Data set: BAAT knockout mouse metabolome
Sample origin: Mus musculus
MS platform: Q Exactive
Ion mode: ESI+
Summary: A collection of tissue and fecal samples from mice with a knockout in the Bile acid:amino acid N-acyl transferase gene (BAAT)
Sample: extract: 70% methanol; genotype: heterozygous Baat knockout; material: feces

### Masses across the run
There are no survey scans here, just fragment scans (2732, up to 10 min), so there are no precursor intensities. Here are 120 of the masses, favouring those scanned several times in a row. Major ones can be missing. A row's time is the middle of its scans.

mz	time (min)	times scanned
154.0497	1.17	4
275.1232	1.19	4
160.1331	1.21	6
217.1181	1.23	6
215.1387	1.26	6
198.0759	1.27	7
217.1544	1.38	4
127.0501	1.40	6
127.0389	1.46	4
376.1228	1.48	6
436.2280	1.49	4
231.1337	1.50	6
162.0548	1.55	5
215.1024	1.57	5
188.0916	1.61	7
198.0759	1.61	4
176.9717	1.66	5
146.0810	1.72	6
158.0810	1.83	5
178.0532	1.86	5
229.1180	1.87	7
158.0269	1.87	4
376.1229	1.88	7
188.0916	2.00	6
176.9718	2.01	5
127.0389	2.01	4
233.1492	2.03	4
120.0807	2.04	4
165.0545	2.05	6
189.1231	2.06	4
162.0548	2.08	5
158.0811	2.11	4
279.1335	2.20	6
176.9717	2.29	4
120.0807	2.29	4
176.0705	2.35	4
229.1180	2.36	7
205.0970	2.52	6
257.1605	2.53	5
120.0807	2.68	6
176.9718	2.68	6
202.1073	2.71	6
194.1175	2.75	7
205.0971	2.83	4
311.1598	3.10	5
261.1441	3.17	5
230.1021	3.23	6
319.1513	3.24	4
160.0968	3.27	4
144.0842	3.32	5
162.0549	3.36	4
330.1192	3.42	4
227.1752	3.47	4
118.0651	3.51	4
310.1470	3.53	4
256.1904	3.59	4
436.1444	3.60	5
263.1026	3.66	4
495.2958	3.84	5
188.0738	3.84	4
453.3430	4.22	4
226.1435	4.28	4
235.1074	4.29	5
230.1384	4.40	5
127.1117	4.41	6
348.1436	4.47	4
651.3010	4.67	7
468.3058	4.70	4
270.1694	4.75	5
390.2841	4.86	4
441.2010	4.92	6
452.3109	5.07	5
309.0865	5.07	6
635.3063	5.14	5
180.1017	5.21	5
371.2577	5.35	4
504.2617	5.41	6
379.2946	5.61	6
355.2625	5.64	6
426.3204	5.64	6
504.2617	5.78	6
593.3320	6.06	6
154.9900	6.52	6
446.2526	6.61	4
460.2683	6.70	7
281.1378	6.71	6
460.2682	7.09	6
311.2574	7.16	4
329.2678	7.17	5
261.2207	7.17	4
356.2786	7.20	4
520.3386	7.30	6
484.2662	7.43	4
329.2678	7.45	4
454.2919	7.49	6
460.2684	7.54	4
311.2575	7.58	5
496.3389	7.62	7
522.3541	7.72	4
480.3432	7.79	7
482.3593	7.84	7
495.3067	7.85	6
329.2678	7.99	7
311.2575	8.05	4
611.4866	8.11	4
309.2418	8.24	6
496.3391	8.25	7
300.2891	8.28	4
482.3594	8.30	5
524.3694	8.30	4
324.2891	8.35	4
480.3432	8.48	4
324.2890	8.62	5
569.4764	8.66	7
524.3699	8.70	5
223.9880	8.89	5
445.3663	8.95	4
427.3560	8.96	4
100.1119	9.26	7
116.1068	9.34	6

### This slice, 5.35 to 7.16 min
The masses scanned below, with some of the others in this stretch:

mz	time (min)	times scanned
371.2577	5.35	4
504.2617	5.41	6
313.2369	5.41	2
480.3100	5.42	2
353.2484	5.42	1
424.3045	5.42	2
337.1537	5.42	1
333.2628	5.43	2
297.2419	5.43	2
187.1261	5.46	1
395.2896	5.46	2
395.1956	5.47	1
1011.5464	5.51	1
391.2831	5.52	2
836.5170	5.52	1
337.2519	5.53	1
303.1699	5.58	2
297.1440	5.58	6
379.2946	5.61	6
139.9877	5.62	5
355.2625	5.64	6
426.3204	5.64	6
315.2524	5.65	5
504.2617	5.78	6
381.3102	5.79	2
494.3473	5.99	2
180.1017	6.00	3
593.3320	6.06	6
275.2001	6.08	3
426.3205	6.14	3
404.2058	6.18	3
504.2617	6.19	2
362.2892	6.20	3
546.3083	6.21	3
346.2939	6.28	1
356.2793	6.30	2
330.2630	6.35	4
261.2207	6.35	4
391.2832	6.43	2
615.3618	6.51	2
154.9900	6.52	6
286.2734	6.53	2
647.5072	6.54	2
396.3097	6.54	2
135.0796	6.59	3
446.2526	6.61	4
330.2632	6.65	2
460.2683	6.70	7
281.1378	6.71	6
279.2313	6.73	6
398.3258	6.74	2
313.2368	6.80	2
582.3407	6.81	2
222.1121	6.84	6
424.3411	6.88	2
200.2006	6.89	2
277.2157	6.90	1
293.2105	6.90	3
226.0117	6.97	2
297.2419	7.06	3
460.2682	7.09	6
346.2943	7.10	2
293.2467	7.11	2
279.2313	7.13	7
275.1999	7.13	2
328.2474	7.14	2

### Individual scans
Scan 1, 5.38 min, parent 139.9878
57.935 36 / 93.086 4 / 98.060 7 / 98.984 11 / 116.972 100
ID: Likely inorganic or metal-containing ion. Confidence 0.80.

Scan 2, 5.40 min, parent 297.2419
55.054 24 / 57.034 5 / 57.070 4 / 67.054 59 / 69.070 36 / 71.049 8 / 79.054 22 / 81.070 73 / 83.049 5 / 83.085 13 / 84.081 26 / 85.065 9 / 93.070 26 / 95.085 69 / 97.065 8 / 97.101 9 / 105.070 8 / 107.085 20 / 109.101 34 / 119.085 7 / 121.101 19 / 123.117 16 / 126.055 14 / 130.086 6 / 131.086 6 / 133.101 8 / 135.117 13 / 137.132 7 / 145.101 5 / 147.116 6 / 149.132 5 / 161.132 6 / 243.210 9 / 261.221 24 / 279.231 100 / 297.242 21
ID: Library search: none. No formula scored well. Losses from the precursor: H2O to 279.231, 2 H2O to 261.221. Fragments with one fitting formula: 149.132 C11H17+, 137.132 C10H17+, 135.117 C10H15+, 123.117 C9H15+, 121.101 C9H13+, 109.101 C8H13+, 107.085 C8H11+, 97.101 C7H13+, 97.065 C6H9O+, 95.085 C7H11+, 93.070 C7H9+, 85.065 C5H9O+, 84.081 C5H10N+, 83.085 C6H11+, 83.049 C5H7O+, 81.070 C6H9+, 79.054 C6H7+, 71.049 C4H7O+, 69.070 C5H9+, 67.054 C5H7+, 55.054 C4H7+. Often a marker: 84.081 (lysine or pipecolate immonium); isomers are possible.

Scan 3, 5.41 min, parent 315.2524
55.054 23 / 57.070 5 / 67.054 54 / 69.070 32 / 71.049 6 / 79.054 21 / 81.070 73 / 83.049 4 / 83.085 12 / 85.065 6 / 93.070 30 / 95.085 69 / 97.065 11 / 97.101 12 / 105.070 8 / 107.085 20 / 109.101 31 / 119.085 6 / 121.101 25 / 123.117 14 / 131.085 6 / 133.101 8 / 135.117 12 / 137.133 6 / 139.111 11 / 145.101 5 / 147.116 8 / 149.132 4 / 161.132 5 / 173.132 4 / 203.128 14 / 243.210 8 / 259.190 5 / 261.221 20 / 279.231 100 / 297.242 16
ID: A weak lead: FA 18:1;O2, C18H34O4, [M+H]+. Confidence 0.55.
Annotated peaks: 55.054 = C4H7+ | 57.070 = C4H9+ | 67.054 = C5H7+ | 69.070 = C5H9+ | 71.049 = C4H7O+ | 79.054 = C6H7+ | 81.070 = C6H9+ | 83.049 = C5H7O+ | 83.085 = C6H11+ | 85.065 = C5H9O+ | 93.070 = C7H9+ | 95.085 = C7H11+ | 97.065 = C6H9O+ | 97.101 = C7H13+ | 105.070 = C8H9+ | 107.085 = C8H11+ | 109.101 = C8H13+ | 119.085 = C9H11+ | 121.101 = C9H13+ | 123.117 = C9H15+ (loss of C9H20O4) | 131.085 = C10H11+ | 133.101 = C10H13+ | 135.117 = C10H15+ | 137.133 = C10H17+ (loss of C8H18O4) | 139.111 = C9H15O+ (loss of C9H20O3) | 145.101 = C11H13+ | 147.116 = C11H15+ | 149.132 = C11H17+ | 161.132 = C12H17+ | 173.132 = C13H17+ | 203.128 = C10H19O4+ (loss of C8H16) | 243.210 = C18H27+ | 259.190 = C14H27O4+ (loss of C4H8) | 261.221 = C18H29O+ (loss of 3 H2O) | 279.231 = C18H31O2+ (loss of 2 H2O) | 297.242 = C18H33O3+ (loss of H2O)

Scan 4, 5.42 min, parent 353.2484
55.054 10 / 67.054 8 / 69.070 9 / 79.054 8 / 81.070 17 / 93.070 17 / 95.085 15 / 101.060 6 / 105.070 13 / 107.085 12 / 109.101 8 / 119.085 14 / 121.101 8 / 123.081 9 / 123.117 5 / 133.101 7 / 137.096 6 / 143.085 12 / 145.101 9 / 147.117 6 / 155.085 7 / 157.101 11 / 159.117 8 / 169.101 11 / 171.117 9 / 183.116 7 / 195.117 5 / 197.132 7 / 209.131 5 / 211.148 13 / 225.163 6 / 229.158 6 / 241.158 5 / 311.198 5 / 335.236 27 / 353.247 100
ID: Best ion formula, uncertain: C24H33O2+. Possibly formed in the source. Confidence 0.81.
Annotated peaks: 55.054 = C4H7+ | 67.054 = C5H7+ | 69.070 = C5H9+ | 79.054 = C6H7+ | 81.070 = C6H9+ | 93.070 = C7H9+ | 95.085 = C7H11+ | 101.060 = C5H9O2+ | 105.070 = C8H9+ | 107.085 = C8H11+ | 109.101 = C8H13+ | 119.085 = C9H11+ | 121.101 = C9H13+ | 123.081 = C8H11O+ | 123.117 = C9H15+ | 133.101 = C10H13+ | 137.096 = C9H13O+ | 143.085 = C11H11+ | 145.101 = C11H13+ | 147.117 = C11H15+ | 155.085 = C12H11+ (loss of C12H22O2) | 157.101 = C12H13+ (loss of C12H20O2) | 159.117 = C12H15+ (loss of C12H18O2) | 169.101 = C13H13+ (loss of C11H20O2) | 171.117 = C13H15+ (loss of C11H18O2) | 183.116 = C14H15+ (loss of C10H18O2) | 195.117 = C15H15+ (loss of C9H18O2) | 197.132 = C15H17+ (loss of C9H16O2) | 209.131 = C16H17+ (loss of C8H16O2) | 211.148 = C16H19+ (loss of C8H14O2) | 225.163 = C17H21+ (loss of C7H12O2) | 229.158 = C16H21O+ (loss of C8H12O) | 241.158 = C17H21O+ (loss of C7H12O) | 335.236 = C24H31O+ (loss of H2O) | 353.247 = C24H33O2+ (precursor)

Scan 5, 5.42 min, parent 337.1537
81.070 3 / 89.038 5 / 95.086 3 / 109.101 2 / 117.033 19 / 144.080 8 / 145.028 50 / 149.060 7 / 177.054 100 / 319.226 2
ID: Likely COc1cc(C=CC(=O)NCCc2c[nH]c3ccccc23)ccc1O (C20H20N2O3, [M+H]+). Confidence 0.77.
Annotated peaks: 89.038 = C7H5+ | 117.033 = C8H5O+ | 144.080 = C10H10N+ from *CCc1c[nH]c2ccccc12 | 145.028 = C9H5O2+ (loss of C11H16N2O) | 149.060 = C9H9O2+ from *C=Cc1ccc(O)c(OC)c1 | 177.054 = C10H9O3+ feruloyl acylium
Chance of each structure for C20H20N2O3 [M+H]+: 0.77 COc1cc(C=CC(=O)NCCc2c[nH]c3ccccc23)ccc1O | 0.23 none of these

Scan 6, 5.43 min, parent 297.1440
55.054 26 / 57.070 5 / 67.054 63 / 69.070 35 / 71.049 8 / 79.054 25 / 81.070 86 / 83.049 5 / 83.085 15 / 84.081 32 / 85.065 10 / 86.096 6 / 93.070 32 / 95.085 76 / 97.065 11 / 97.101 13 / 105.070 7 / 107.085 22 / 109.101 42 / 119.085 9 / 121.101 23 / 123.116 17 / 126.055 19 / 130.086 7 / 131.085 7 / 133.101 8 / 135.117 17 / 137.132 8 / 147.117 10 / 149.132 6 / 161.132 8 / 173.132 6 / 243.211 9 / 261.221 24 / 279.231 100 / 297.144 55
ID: Ion C14H21N2O5+, likely [M+H]+ of C14H20N2O5; structure open. A better scan would help confirm this. Confidence 0.89.
Annotated peaks: 55.054 = C4H7+ | 57.070 = C4H9+ | 67.054 = C5H7+ | 69.070 = C5H9+ | 71.049 = C4H7O+ | 79.054 = C6H7+ | 81.070 = C6H9+ | 83.049 = C5H7O+ | 83.085 = C6H11+ | 84.081 = C5H10N+ | 85.065 = C5H9O+ | 86.096 = C5H12N+ | 93.070 = C7H9+ | 95.085 = C7H11+ | 97.065 = C6H9O+ | 97.101 = C7H13+ | 105.070 = C8H9+ (loss of C6H12N2O5) | 107.085 = C8H11+ (loss of C6H10N2O5) | 109.101 = C8H13+ (loss of C6H8N2O5) | 119.085 = C9H11+ (loss of C5H10N2O5) | 121.101 = C9H13+ (loss of C5H8N2O5) | 123.116 = C9H15+ (loss of C5H6N2O5) | 126.055 = C6H8NO2+ (loss of C8H13NO3) | 130.086 = C6H12NO2+ (loss of C8H9NO3) | 131.085 = C10H11+ (loss of C4H10N2O5) | 133.101 = C10H13+ (loss of C4H8N2O5) | 135.117 = C10H15+ (loss of C4H6N2O5) | 137.132 = C10H17+ (loss of C4H4N2O5) | 147.117 = C11H15+ (loss of C3H6N2O5) | 149.132 = C11H17+ (loss of C3H4N2O5) | 161.132 = C12H17+ (loss of C2H4N2O5) | 173.132 = C13H17+ (loss of CH4N2O5) | 297.144 = C14H21N2O5+ (precursor)
Chance of each structure for C14H20N2O5 [M+H]+: 0.09 CC(=O)NC(CCCCn1cc(O)c(=O)cc1C)C(=O)O (in silico) | 0.06 CC(=O)NC(CCCCn1ccc(=O)c(O)c1C)C(=O)O (in silico) | 0.85 none of these

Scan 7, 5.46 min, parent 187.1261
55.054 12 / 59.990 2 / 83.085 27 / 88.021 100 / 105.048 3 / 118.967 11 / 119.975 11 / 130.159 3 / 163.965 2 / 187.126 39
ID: Likely 3-cyclohexyl-1,1-dimethylthiourea, CN(C)C(=S)NC1CCCCC1 (C9H18N2S, [M+H]+). Confidence 0.74.
Annotated peaks: 55.054 = C4H7+ (loss of C5H12N2S) | 83.085 = C6H11+ from *C1CCCCC1 | 88.021 = C3H6NS+ (loss of C6H13N) | 187.126 = C9H19N2S+ (precursor)
Chance of each structure for C9H18N2S [M+H]+: 0.74 3-cyclohexyl-1,1-dimethylthiourea, CN(C)C(=S)NC1CCCCC1 | 0.26 none of these

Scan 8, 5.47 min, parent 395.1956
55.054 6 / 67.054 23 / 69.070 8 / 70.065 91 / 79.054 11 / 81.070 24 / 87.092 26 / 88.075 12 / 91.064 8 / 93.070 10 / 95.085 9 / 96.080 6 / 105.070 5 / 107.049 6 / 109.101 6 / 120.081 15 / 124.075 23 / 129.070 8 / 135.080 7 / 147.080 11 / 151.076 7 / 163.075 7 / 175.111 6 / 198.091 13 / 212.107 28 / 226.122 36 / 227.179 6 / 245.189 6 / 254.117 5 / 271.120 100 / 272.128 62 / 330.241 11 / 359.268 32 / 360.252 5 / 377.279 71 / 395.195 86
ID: Ion C23H27N2O4+, likely [M+H]+ of C23H26N2O4; structure open. A better scan would help confirm this. Confidence 0.87.
Annotated peaks: 55.054 = C4H7+ | 67.054 = C5H7+ | 69.070 = C5H9+ | 70.065 = C4H8N+ | 79.054 = C6H7+ | 81.070 = C6H9+ | 87.092 = C4H11N2+ | 88.075 = C4H10NO+ | 93.070 = C7H9+ | 95.085 = C7H11+ | 96.080 = C6H10N+ | 105.070 = C8H9+ | 107.049 = C7H7O+ | 109.101 = C8H13+ | 120.081 = C8H10N+ | 124.075 = C7H10NO+ | 129.070 = C10H9+ | 135.080 = C9H11O+ | 147.080 = C10H11O+ | 151.076 = C9H11O2+ | 163.075 = C10H11O2+ | 175.111 = C12H15O+ | 198.091 = C13H12NO+ (loss of C10H15NO3) | 212.107 = C14H14NO+ (loss of C9H13NO3) | 226.122 = C15H16NO+ (loss of C8H11NO3) | 227.179 = C17H23+ (loss of C6H4N2O4) | 254.117 = C16H16NO2+ (loss of C7H11NO2) | 271.120 = C16H17NO3+• | 272.128 = C16H18NO3+ (loss of C7H9NO) | 395.195 = C23H27N2O4+ (precursor)
Chance of each structure for C23H26N2O4 [M+H]+: 0.08 COc1cc(C=CC(=O)N(CCCCN)C(=O)C=Cc2ccccc2)ccc1O (in silico) | 0.04 COc1cc(C=CC(O)=NCCCCNC(=O)C=Cc2ccccc2)ccc1O (in silico) | 0.88 none of these

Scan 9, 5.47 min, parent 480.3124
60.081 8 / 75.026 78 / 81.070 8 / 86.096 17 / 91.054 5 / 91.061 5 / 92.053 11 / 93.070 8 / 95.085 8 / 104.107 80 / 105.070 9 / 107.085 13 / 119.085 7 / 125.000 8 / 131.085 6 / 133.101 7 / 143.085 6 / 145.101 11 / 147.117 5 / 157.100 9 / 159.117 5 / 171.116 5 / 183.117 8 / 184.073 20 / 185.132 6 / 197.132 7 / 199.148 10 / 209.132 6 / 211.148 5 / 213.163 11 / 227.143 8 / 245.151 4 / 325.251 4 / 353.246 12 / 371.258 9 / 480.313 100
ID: Ion C27H46NO4S+, likely [M+H]+ of C27H45NO4S; structure open. Confidence 0.84.
Annotated peaks: 60.081 = C3H10N+ | 75.026 = C3H7S+ | 81.070 = C6H9+ | 86.096 = C5H12N+ | 91.054 = C7H7+ | 92.053 = C3H10NS+ | 93.070 = C7H9+ | 95.085 = C7H11+ | 104.107 = C5H14NO+ | 105.070 = C8H9+ | 107.085 = C8H11+ | 119.085 = C9H11+ | 131.085 = C10H11+ | 133.101 = C10H13+ | 143.085 = C11H11+ | 145.101 = C11H13+ | 147.117 = C11H15+ | 157.100 = C12H13+ | 159.117 = C12H15+ | 171.116 = C13H15+ | 183.117 = C14H15+ | 185.132 = C14H17+ | 197.132 = C15H17+ | 199.148 = C15H19+ | 209.132 = C16H17+ | 211.148 = C16H19+ | 213.163 = C16H21+ | 227.143 = C16H19O+ | 353.246 = C24H33O2+ | 371.258 = C24H35O3+ | 480.313 = C27H46NO4S+ (precursor)
Chance of each structure for C27H45NO4S [M+H]+: 0.14 CSCCNC(=O)CCC(C)C1CCC2C3C(O)CC4CC(O)CCC4(C)C3CC(=O)C12C (in silico) | 0.05 CSCCNC(=O)CCC(C)C1CCC2C3C(=O)C(O)C4CC(O)CCC4(C)C3CCC12C (in silico) | 0.81 none of these

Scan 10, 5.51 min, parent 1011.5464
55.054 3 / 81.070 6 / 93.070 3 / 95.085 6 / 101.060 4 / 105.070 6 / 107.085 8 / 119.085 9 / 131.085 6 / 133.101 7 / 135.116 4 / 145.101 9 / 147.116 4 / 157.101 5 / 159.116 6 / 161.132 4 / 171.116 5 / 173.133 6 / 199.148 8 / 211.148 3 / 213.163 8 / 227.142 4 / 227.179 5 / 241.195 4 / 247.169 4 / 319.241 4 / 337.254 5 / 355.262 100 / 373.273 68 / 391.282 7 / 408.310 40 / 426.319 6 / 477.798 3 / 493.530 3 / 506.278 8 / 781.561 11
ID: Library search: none. No formula scored well. Fragments with one fitting formula: 173.133 C13H17+, 171.116 C13H15+, 159.116 C12H15+, 145.101 C11H13+, 133.101 C10H13+, 131.085 C10H11+, 119.085 C9H11+, 107.085 C8H11+, 105.070 C8H9+, 95.085 C7H11+, 81.070 C6H9+.

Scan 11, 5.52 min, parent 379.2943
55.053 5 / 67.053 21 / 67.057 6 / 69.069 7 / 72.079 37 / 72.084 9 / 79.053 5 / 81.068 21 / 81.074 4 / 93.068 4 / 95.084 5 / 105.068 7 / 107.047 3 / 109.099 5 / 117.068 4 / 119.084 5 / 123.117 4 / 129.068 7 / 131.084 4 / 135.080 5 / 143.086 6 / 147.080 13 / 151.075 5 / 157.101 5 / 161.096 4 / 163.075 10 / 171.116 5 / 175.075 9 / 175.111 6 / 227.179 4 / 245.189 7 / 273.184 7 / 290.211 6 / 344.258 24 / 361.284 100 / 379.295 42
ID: Ion C22H39N2O3+, likely [M+H]+ of C22H38N2O3; structure open. Confidence 0.74.
Annotated peaks: 55.053 = C4H7+ | 123.117 = C9H15+ | 135.080 = C9H11O+ | 143.086 = C11H11+ | 147.080 = C10H11O+ | 151.075 = C9H11O2+ | 157.101 = C12H13+ | 163.075 = C10H11O2+ | 171.116 = C13H15+ | 175.075 = C11H11O2+ | 175.111 = C12H15O+ | 245.189 = C17H25O+ (loss of C5H14N2O2) | 290.211 = C18H28NO2+ (loss of C4H11NO) | 344.258 = C22H34NO2+ (loss of H2O + NH3) | 361.284 = C22H37N2O2+ (loss of H2O) | 379.295 = C22H39N2O3+ (precursor)

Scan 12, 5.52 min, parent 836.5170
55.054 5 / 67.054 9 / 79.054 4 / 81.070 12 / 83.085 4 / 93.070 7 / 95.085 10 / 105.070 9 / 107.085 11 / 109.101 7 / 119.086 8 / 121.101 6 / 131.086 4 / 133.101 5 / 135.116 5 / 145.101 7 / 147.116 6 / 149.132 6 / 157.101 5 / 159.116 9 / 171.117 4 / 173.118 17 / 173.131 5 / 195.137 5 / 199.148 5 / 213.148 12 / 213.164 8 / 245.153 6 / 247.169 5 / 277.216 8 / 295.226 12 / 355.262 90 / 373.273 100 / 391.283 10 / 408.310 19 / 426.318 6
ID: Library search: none. No formula scored well. Fragments with one fitting formula: 159.116 C12H15+, 149.132 C11H17+, 147.116 C11H15+, 145.101 C11H13+, 135.116 C10H15+, 133.101 C10H13+, 121.101 C9H13+, 119.086 C9H11+, 109.101 C8H13+, 107.085 C8H11+, 105.070 C8H9+, 95.085 C7H11+, 93.070 C7H9+, 81.070 C6H9+, 67.054 C5H7+, 55.054 C4H7+.

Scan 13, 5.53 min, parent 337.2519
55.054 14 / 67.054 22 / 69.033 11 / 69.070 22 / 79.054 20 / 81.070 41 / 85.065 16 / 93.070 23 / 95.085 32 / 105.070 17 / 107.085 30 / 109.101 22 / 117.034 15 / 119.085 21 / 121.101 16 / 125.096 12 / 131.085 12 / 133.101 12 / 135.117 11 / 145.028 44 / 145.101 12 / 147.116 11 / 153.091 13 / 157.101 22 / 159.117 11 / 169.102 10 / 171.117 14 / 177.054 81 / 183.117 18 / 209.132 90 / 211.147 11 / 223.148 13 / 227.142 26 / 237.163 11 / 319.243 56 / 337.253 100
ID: Best ion formula, uncertain: C24H33O+. A better scan would help confirm this. Confidence 0.90.
Annotated peaks: 55.054 = C4H7+ | 67.054 = C5H7+ | 69.033 = C4H5O+ | 69.070 = C5H9+ | 79.054 = C6H7+ | 81.070 = C6H9+ | 85.065 = C5H9O+ | 93.070 = C7H9+ | 95.085 = C7H11+ | 105.070 = C8H9+ | 107.085 = C8H11+ | 109.101 = C8H13+ | 117.034 = C8H5O+ | 119.085 = C9H11+ | 121.101 = C9H13+ | 125.096 = C8H13O+ | 131.085 = C10H11+ | 133.101 = C10H13+ | 135.117 = C10H15+ | 145.101 = C11H13+ (loss of C13H20O) | 147.116 = C11H15+ (loss of C13H18O) | 157.101 = C12H13+ (loss of C12H20O) | 159.117 = C12H15+ (loss of C12H18O) | 169.102 = C13H13+ (loss of C11H20O) | 171.117 = C13H15+ (loss of C11H18O) | 183.117 = C14H15+ (loss of C10H18O) | 209.132 = C16H17+ (loss of C8H16O) | 211.147 = C16H19+ (loss of C8H14O) | 223.148 = C17H19+ (loss of C7H14O) | 227.142 = C16H19O+ (loss of C8H14) | 237.163 = C18H21+ (loss of C6H12O) | 337.253 = C24H33O+ (precursor)

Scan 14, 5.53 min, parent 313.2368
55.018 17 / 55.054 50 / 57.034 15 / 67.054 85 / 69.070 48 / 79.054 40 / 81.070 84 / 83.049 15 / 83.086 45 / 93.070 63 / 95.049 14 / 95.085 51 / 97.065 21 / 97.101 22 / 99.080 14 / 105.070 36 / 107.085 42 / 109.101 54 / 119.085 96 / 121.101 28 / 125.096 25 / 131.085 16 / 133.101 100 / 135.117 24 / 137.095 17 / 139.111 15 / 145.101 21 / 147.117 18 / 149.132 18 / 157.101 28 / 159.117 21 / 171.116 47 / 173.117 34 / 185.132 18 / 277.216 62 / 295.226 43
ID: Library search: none. No formula scored well. Losses from the precursor: H2O to 295.226, 2 H2O to 277.216. Fragments with one fitting formula: 173.117 C9H17O3+, 149.132 C11H17+, 139.111 C9H15O+, 135.117 C10H15+, 125.096 C8H13O+, 121.101 C9H13+, 109.101 C8H13+, 107.085 C8H11+, 105.070 C8H9+, 97.101 C7H13+, 97.065 C6H9O+, 95.085 C7H11+, 95.049 C6H7O+, 93.070 C7H9+, 83.086 C6H11+, 83.049 C5H7O+, 81.070 C6H9+, 79.054 C6H7+, 69.070 C5H9+, 67.054 C5H7+, 57.034 C3H5O+, 55.054 C4H7+, 55.018 C3H3O+.

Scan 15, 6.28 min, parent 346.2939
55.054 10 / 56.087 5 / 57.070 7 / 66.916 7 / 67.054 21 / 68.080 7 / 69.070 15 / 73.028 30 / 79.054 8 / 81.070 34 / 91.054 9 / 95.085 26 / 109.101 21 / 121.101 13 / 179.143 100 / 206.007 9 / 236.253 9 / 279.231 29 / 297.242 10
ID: Best ion formula, uncertain: C19H40NO4+. A better scan would help confirm this. Confidence 0.72.
Annotated peaks: 55.054 = C4H7+ | 57.070 = C4H9+ | 67.054 = C5H7+ | 69.070 = C5H9+ | 73.028 = C3H5O2+ | 79.054 = C6H7+ | 81.070 = C6H9+ | 91.054 = C7H7+ | 95.085 = C7H11+ | 109.101 = C8H13+ | 121.101 = C9H13+ | 179.143 = C12H19O+ | 279.231 = C18H31O2+ | 297.242 = C18H33O3+

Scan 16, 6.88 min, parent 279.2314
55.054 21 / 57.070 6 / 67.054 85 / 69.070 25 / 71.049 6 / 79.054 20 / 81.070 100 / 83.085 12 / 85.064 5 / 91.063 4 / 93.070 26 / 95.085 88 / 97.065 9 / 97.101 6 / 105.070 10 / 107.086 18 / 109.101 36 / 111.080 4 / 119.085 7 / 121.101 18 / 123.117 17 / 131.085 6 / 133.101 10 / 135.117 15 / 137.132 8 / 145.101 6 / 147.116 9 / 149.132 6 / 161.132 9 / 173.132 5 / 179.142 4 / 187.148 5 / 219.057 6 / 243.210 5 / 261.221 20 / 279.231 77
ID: Composition C18H31O2+; not identified further. Confidence 1.00.
Annotated peaks: 55.054 = C4H7+ | 57.070 = C4H9+ | 67.054 = C5H7+ | 69.070 = C5H9+ | 71.049 = C4H7O+ | 79.054 = C6H7+ | 81.070 = C6H9+ (loss of C12H22O2) | 83.085 = C6H11+ (loss of C12H20O2) | 85.064 = C5H9O+ (loss of C13H22O) | 93.070 = C7H9+ (loss of C11H22O2) | 95.085 = C7H11+ (loss of C11H20O2) | 97.065 = C6H9O+ (loss of C12H22O) | 97.101 = C7H13+ (loss of C11H18O2) | 105.070 = C8H9+ (loss of C10H22O2) | 107.086 = C8H11+ (loss of C10H20O2) | 109.101 = C8H13+ (loss of C10H18O2) | 111.080 = C7H11O+ (loss of C11H20O) | 119.085 = C9H11+ (loss of C9H20O2) | 121.101 = C9H13+ (loss of C9H18O2) | 123.117 = C9H15+ (loss of C9H16O2) | 131.085 = C10H11+ | 133.101 = C10H13+ (loss of C8H18O2) | 135.117 = C10H15+ (loss of C8H16O2) | 137.132 = C10H17+ (loss of C8H14O2) | 145.101 = C11H13+ | 147.116 = C11H15+ (loss of C7H16O2) | 149.132 = C11H17+ (loss of C7H14O2) | 161.132 = C12H17+ (loss of C6H14O2) | 243.210 = C18H27+ (loss of 2 H2O) | 261.221 = C18H29O+ (loss of H2O) | 279.231 = C18H31O2+ (precursor)

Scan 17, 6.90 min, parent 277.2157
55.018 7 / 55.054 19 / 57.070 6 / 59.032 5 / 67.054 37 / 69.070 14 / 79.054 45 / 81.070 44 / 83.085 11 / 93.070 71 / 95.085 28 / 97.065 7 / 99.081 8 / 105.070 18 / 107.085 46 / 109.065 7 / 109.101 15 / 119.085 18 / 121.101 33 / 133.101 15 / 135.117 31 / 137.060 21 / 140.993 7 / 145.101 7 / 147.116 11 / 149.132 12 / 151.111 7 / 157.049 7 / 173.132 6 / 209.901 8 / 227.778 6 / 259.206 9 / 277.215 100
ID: Composition C18H29O2+; not identified further. Confidence 1.00.
Annotated peaks: 55.018 = C3H3O+ | 55.054 = C4H7+ | 57.070 = C4H9+ | 67.054 = C5H7+ | 69.070 = C5H9+ | 79.054 = C6H7+ (loss of C12H22O2) | 81.070 = C6H9+ (loss of C12H20O2) | 83.085 = C6H11+ (loss of C12H18O2) | 93.070 = C7H9+ (loss of C11H20O2) | 95.085 = C7H11+ (loss of C11H18O2) | 97.065 = C6H9O+ (loss of C12H20O) | 99.081 = C6H11O+ (loss of C12H18O) | 105.070 = C8H9+ (loss of C10H20O2) | 107.085 = C8H11+ (loss of C10H18O2) | 109.065 = C7H9O+ (loss of C11H20O) | 109.101 = C8H13+ (loss of C10H16O2) | 119.085 = C9H11+ (loss of C9H18O2) | 121.101 = C9H13+ (loss of C9H16O2) | 133.101 = C10H13+ (loss of C8H16O2) | 135.117 = C10H15+ (loss of C8H14O2) | 137.060 = C8H9O2+ (loss of C10H20) | 145.101 = C11H13+ (loss of C7H16O2) | 147.116 = C11H15+ (loss of C7H14O2) | 149.132 = C11H17+ (loss of C7H12O2) | 151.111 = C10H15O+ (loss of C8H14O) | 173.132 = C13H17+ (loss of C5H12O2) | 277.215 = C18H29O2+ (precursor)

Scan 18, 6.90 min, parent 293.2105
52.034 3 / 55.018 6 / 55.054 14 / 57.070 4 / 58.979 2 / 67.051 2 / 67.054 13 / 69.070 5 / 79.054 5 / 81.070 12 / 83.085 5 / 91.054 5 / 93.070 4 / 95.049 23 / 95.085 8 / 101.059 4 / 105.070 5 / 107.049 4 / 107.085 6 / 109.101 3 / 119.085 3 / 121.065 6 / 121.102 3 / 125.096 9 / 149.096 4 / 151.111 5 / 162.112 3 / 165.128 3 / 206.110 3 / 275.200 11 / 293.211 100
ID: Composition C18H29O3+; not identified further. Confidence 1.00.
Annotated peaks: 55.018 = C3H3O+ | 55.054 = C4H7+ | 57.070 = C4H9+ | 67.054 = C5H7+ | 69.070 = C5H9+ | 79.054 = C6H7+ | 81.070 = C6H9+ | 83.085 = C6H11+ | 91.054 = C7H7+ | 93.070 = C7H9+ | 95.049 = C6H7O+ (loss of C12H22O2) | 95.085 = C7H11+ (loss of C11H18O3) | 101.059 = C5H9O2+ (loss of C13H20O) | 105.070 = C8H9+ (loss of C10H20O3) | 107.049 = C7H7O+ (loss of C11H22O2) | 107.085 = C8H11+ (loss of C10H18O3) | 109.101 = C8H13+ (loss of C10H16O3) | 119.085 = C9H11+ (loss of C9H18O3) | 121.065 = C8H9O+ (loss of C10H20O2) | 125.096 = C8H13O+ (loss of C10H16O2) | 149.096 = C10H13O+ (loss of C8H16O2) | 151.111 = C10H15O+ (loss of C8H14O2) | 275.200 = C18H27O2+ (loss of H2O) | 293.211 = C18H29O3+ (precursor)

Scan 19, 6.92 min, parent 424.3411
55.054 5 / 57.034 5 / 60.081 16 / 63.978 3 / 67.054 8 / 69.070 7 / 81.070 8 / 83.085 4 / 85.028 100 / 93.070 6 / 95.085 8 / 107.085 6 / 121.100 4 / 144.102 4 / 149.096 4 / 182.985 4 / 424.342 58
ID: Composition C25H46NO4+; not identified further. Confidence 1.00.
Annotated peaks: 55.054 = C4H7+ | 57.034 = C3H5O+ | 60.081 = C3H10N+ | 67.054 = C5H7+ | 69.070 = C5H9+ | 81.070 = C6H9+ | 83.085 = C6H11+ | 85.028 = C4H5O2+ | 93.070 = C7H9+ | 95.085 = C7H11+ | 107.085 = C8H11+ | 144.102 = C7H14NO2+ | 149.096 = C10H13O+ | 424.342 = C25H46NO4+ (precursor)

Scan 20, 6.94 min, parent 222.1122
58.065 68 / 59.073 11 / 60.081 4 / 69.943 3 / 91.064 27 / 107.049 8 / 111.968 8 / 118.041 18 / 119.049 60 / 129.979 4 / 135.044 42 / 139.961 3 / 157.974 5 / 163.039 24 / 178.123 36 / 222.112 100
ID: Composition C12H16NO3+; not identified further. Confidence 1.00.
Annotated peaks: 58.065 = C3H8N+ (loss of C9H8O3) | 60.081 = C3H10N+ (loss of C9H6O3) | 107.049 = C7H7O+ (loss of C5H9NO2) | 118.041 = C8H6O+• | 119.049 = C8H7O+ (loss of C4H9NO2) | 135.044 = C8H7O2+ (loss of C4H9NO) | 163.039 = C9H7O3+ (loss of C3H9N) | 178.123 = C11H16NO+ (loss of CO2) | 222.112 = C12H16NO3+ (precursor)

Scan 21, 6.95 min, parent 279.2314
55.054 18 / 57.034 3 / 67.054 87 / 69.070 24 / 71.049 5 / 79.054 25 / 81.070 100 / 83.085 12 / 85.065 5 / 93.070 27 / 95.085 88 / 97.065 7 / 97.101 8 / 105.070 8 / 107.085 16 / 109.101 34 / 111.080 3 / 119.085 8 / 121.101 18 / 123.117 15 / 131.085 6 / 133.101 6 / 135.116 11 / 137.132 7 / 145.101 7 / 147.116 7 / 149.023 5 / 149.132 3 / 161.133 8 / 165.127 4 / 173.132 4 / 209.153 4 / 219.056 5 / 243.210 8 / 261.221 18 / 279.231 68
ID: Composition C18H31O2+; not identified further. Confidence 1.00. Likely class: Fatty Acyls.
Annotated peaks: 55.054 = C4H7+ | 67.054 = C5H7+ | 69.070 = C5H9+ | 71.049 = C4H7O+ | 79.054 = C6H7+ | 81.070 = C6H9+ (loss of C12H22O2) | 83.085 = C6H11+ (loss of C12H20O2) | 85.065 = C5H9O+ (loss of C13H22O) | 93.070 = C7H9+ (loss of C11H22O2) | 95.085 = C7H11+ (loss of C11H20O2) | 97.065 = C6H9O+ (loss of C12H22O) | 97.101 = C7H13+ (loss of C11H18O2) | 105.070 = C8H9+ (loss of C10H22O2) | 107.085 = C8H11+ (loss of C10H20O2) | 109.101 = C8H13+ (loss of C10H18O2) | 119.085 = C9H11+ (loss of C9H20O2) | 121.101 = C9H13+ (loss of C9H18O2) | 123.117 = C9H15+ (loss of C9H16O2) | 131.085 = C10H11+ | 133.101 = C10H13+ (loss of C8H18O2) | 135.116 = C10H15+ (loss of C8H16O2) | 137.132 = C10H17+ (loss of C8H14O2) | 145.101 = C11H13+ | 147.116 = C11H15+ (loss of C7H16O2) | 161.133 = C12H17+ (loss of C6H14O2) | 165.127 = C11H17O+ (loss of C7H14O) | 243.210 = C18H27+ (loss of 2 H2O) | 261.221 = C18H29O+ (loss of H2O) | 279.231 = C18H31O2+ (precursor)

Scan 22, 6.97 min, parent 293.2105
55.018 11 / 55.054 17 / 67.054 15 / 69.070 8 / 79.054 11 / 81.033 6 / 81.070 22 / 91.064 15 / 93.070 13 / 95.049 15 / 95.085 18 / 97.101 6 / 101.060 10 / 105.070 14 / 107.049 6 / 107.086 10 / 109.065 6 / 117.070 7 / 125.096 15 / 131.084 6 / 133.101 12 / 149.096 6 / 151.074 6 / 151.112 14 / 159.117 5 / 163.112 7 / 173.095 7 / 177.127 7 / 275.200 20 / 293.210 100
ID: Composition C18H29O3+; not identified further. Confidence 1.00.
Annotated peaks: 55.018 = C3H3O+ | 55.054 = C4H7+ | 67.054 = C5H7+ | 69.070 = C5H9+ | 79.054 = C6H7+ | 81.033 = C5H5O+ | 81.070 = C6H9+ | 93.070 = C7H9+ | 95.049 = C6H7O+ (loss of C12H22O2) | 95.085 = C7H11+ (loss of C11H18O3) | 97.101 = C7H13+ (loss of C11H16O3) | 101.060 = C5H9O2+ (loss of C13H20O) | 105.070 = C8H9+ (loss of C10H20O3) | 107.049 = C7H7O+ (loss of C11H22O2) | 107.086 = C8H11+ (loss of C10H18O3) | 109.065 = C7H9O+ (loss of C11H20O2) | 117.070 = C9H9+ (loss of C9H20O3) | 125.096 = C8H13O+ (loss of C10H16O2) | 131.084 = C10H11+ (loss of C8H18O3) | 133.101 = C10H13+ (loss of C8H16O3) | 149.096 = C10H13O+ (loss of C8H16O2) | 151.074 = C9H11O2+ (loss of C9H18O) | 151.112 = C10H15O+ (loss of C8H14O2) | 159.117 = C12H15+ (loss of C6H14O3) | 163.112 = C11H15O+ (loss of C7H14O2) | 177.127 = C12H17O+ (loss of C6H12O2) | 275.200 = C18H27O2+ (loss of H2O) | 293.210 = C18H29O3+ (precursor)

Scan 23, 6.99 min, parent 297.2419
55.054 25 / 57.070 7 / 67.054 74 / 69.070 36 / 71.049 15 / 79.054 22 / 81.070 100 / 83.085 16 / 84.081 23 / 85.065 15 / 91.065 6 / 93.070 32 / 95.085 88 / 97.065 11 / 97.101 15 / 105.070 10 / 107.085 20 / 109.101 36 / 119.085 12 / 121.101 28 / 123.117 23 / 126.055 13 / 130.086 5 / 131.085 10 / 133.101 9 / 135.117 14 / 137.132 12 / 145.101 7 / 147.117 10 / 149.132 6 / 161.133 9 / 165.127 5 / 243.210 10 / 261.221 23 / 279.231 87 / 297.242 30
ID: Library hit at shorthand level: FA 18:2;O | C18H32O3 | [M+H]+.
Annotated peaks: 55.054 = C4H7+ | 57.070 = C4H9+ | 67.054 = C5H7+ | 69.070 = C5H9+ | 71.049 = C4H7O+ | 79.054 = C6H7+ | 81.070 = C6H9+ | 83.085 = C6H11+ | 85.065 = C5H9O+ | 93.070 = C7H9+ | 95.085 = C7H11+ | 97.065 = C6H9O+ | 97.101 = C7H13+ | 105.070 = C8H9+ | 107.085 = C8H11+ (loss of C10H22O3) | 109.101 = C8H13+ (loss of C10H20O3) | 119.085 = C9H11+ | 121.101 = C9H13+ (loss of C9H20O3) | 123.117 = C9H15+ (loss of C9H18O3) | 131.085 = C10H11+ | 133.101 = C10H13+ | 135.117 = C10H15+ (loss of C8H18O3) | 137.132 = C10H17+ (loss of C8H16O3) | 145.101 = C11H13+ | 147.117 = C11H15+ | 149.132 = C11H17+ (loss of C7H16O3) | 161.133 = C12H17+ | 243.210 = C18H27+ (loss of 3 H2O) | 261.221 = C18H29O+ (loss of 2 H2O) | 279.231 = C18H31O2+ (loss of H2O) | 297.242 = C18H33O3+ (precursor)

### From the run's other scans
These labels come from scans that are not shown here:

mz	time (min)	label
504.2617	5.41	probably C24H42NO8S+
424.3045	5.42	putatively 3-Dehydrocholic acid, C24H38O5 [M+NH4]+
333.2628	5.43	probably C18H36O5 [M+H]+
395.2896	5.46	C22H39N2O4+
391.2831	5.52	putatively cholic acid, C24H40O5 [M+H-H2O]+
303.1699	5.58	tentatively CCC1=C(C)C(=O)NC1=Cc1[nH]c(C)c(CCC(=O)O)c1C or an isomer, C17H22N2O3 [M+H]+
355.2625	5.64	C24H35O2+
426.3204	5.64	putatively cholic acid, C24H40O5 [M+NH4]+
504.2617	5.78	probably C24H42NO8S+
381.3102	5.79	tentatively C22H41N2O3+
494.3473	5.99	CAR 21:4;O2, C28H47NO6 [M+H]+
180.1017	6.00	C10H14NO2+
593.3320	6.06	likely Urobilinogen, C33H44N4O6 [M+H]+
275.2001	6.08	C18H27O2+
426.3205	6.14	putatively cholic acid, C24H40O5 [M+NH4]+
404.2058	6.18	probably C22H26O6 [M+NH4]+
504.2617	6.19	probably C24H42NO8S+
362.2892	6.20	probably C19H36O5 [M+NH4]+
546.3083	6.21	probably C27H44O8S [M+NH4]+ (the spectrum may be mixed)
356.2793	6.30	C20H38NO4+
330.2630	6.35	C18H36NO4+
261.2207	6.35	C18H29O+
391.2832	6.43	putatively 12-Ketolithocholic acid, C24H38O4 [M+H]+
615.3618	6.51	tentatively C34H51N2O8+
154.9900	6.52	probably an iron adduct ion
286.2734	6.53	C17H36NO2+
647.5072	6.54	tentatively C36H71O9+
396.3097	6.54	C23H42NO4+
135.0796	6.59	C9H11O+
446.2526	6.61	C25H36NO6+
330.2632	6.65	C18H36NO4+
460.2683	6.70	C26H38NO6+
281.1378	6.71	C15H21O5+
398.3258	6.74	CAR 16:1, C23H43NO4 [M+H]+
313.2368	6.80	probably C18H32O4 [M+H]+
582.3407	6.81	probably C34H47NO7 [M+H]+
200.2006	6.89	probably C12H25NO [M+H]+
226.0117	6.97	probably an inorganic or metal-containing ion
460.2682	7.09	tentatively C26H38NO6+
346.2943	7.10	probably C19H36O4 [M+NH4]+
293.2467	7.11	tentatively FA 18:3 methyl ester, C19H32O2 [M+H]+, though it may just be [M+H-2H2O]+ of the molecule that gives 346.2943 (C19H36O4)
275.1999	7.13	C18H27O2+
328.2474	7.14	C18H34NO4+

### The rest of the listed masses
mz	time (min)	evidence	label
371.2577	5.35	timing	probably [M+H-2H2O]+ of the molecule that gives 424.3045 (putatively 3-Dehydrocholic acid)
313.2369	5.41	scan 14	unknown
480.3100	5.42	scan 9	probably C27H45NO4S [M+H]+
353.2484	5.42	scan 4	tentatively C24H33O2+
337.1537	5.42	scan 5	likely COc1cc(C=CC(=O)NCCc2c[nH]c3ccccc23)ccc1O, C20H20N2O3 [M+H]+
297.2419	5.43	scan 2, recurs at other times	unknown (perhaps background, or a peak's tail)
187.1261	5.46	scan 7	likely 3-cyclohexyl-1,1-dimethylthiourea, C9H18N2S [M+H]+
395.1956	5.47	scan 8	probably C23H26N2O4 [M+H]+
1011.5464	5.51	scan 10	unknown
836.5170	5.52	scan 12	unknown
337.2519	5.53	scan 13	tentatively C24H33O+
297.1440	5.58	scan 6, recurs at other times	probably C14H20N2O5 [M+H]+ (perhaps background, or a peak's tail)
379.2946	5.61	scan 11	probably C22H38N2O3 [M+H]+
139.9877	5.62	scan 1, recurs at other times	probably an inorganic or metal-containing ion (perhaps background, or a peak's tail)
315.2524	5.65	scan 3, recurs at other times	tentatively FA 18:1;O2, C18H34O4 [M+H]+ (perhaps background, or a peak's tail)
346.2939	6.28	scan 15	tentatively C19H40NO4+
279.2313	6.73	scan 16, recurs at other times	C18H31O2+ (perhaps background, or a peak's tail)
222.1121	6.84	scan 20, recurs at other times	C12H16NO3+ (perhaps background, or a peak's tail)
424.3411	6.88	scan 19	C25H46NO4+
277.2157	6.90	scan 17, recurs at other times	C18H29O2+ (perhaps background, or a peak's tail)
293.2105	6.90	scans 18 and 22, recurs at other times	C18H29O3+ (perhaps background, or a peak's tail)
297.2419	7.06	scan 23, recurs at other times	putatively FA 18:2;O, C18H32O3 [M+H]+ (perhaps background, or a peak's tail)
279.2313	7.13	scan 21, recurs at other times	C18H31O2+ (perhaps background, or a peak's tail)

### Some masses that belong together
- At 5.42 min, 2 masses probably come from one molecule, putatively 3-Dehydrocholic acid (C24H38O5): 424.3045 [M+NH4]+ and 371.2577 [M+H-2H2O]+.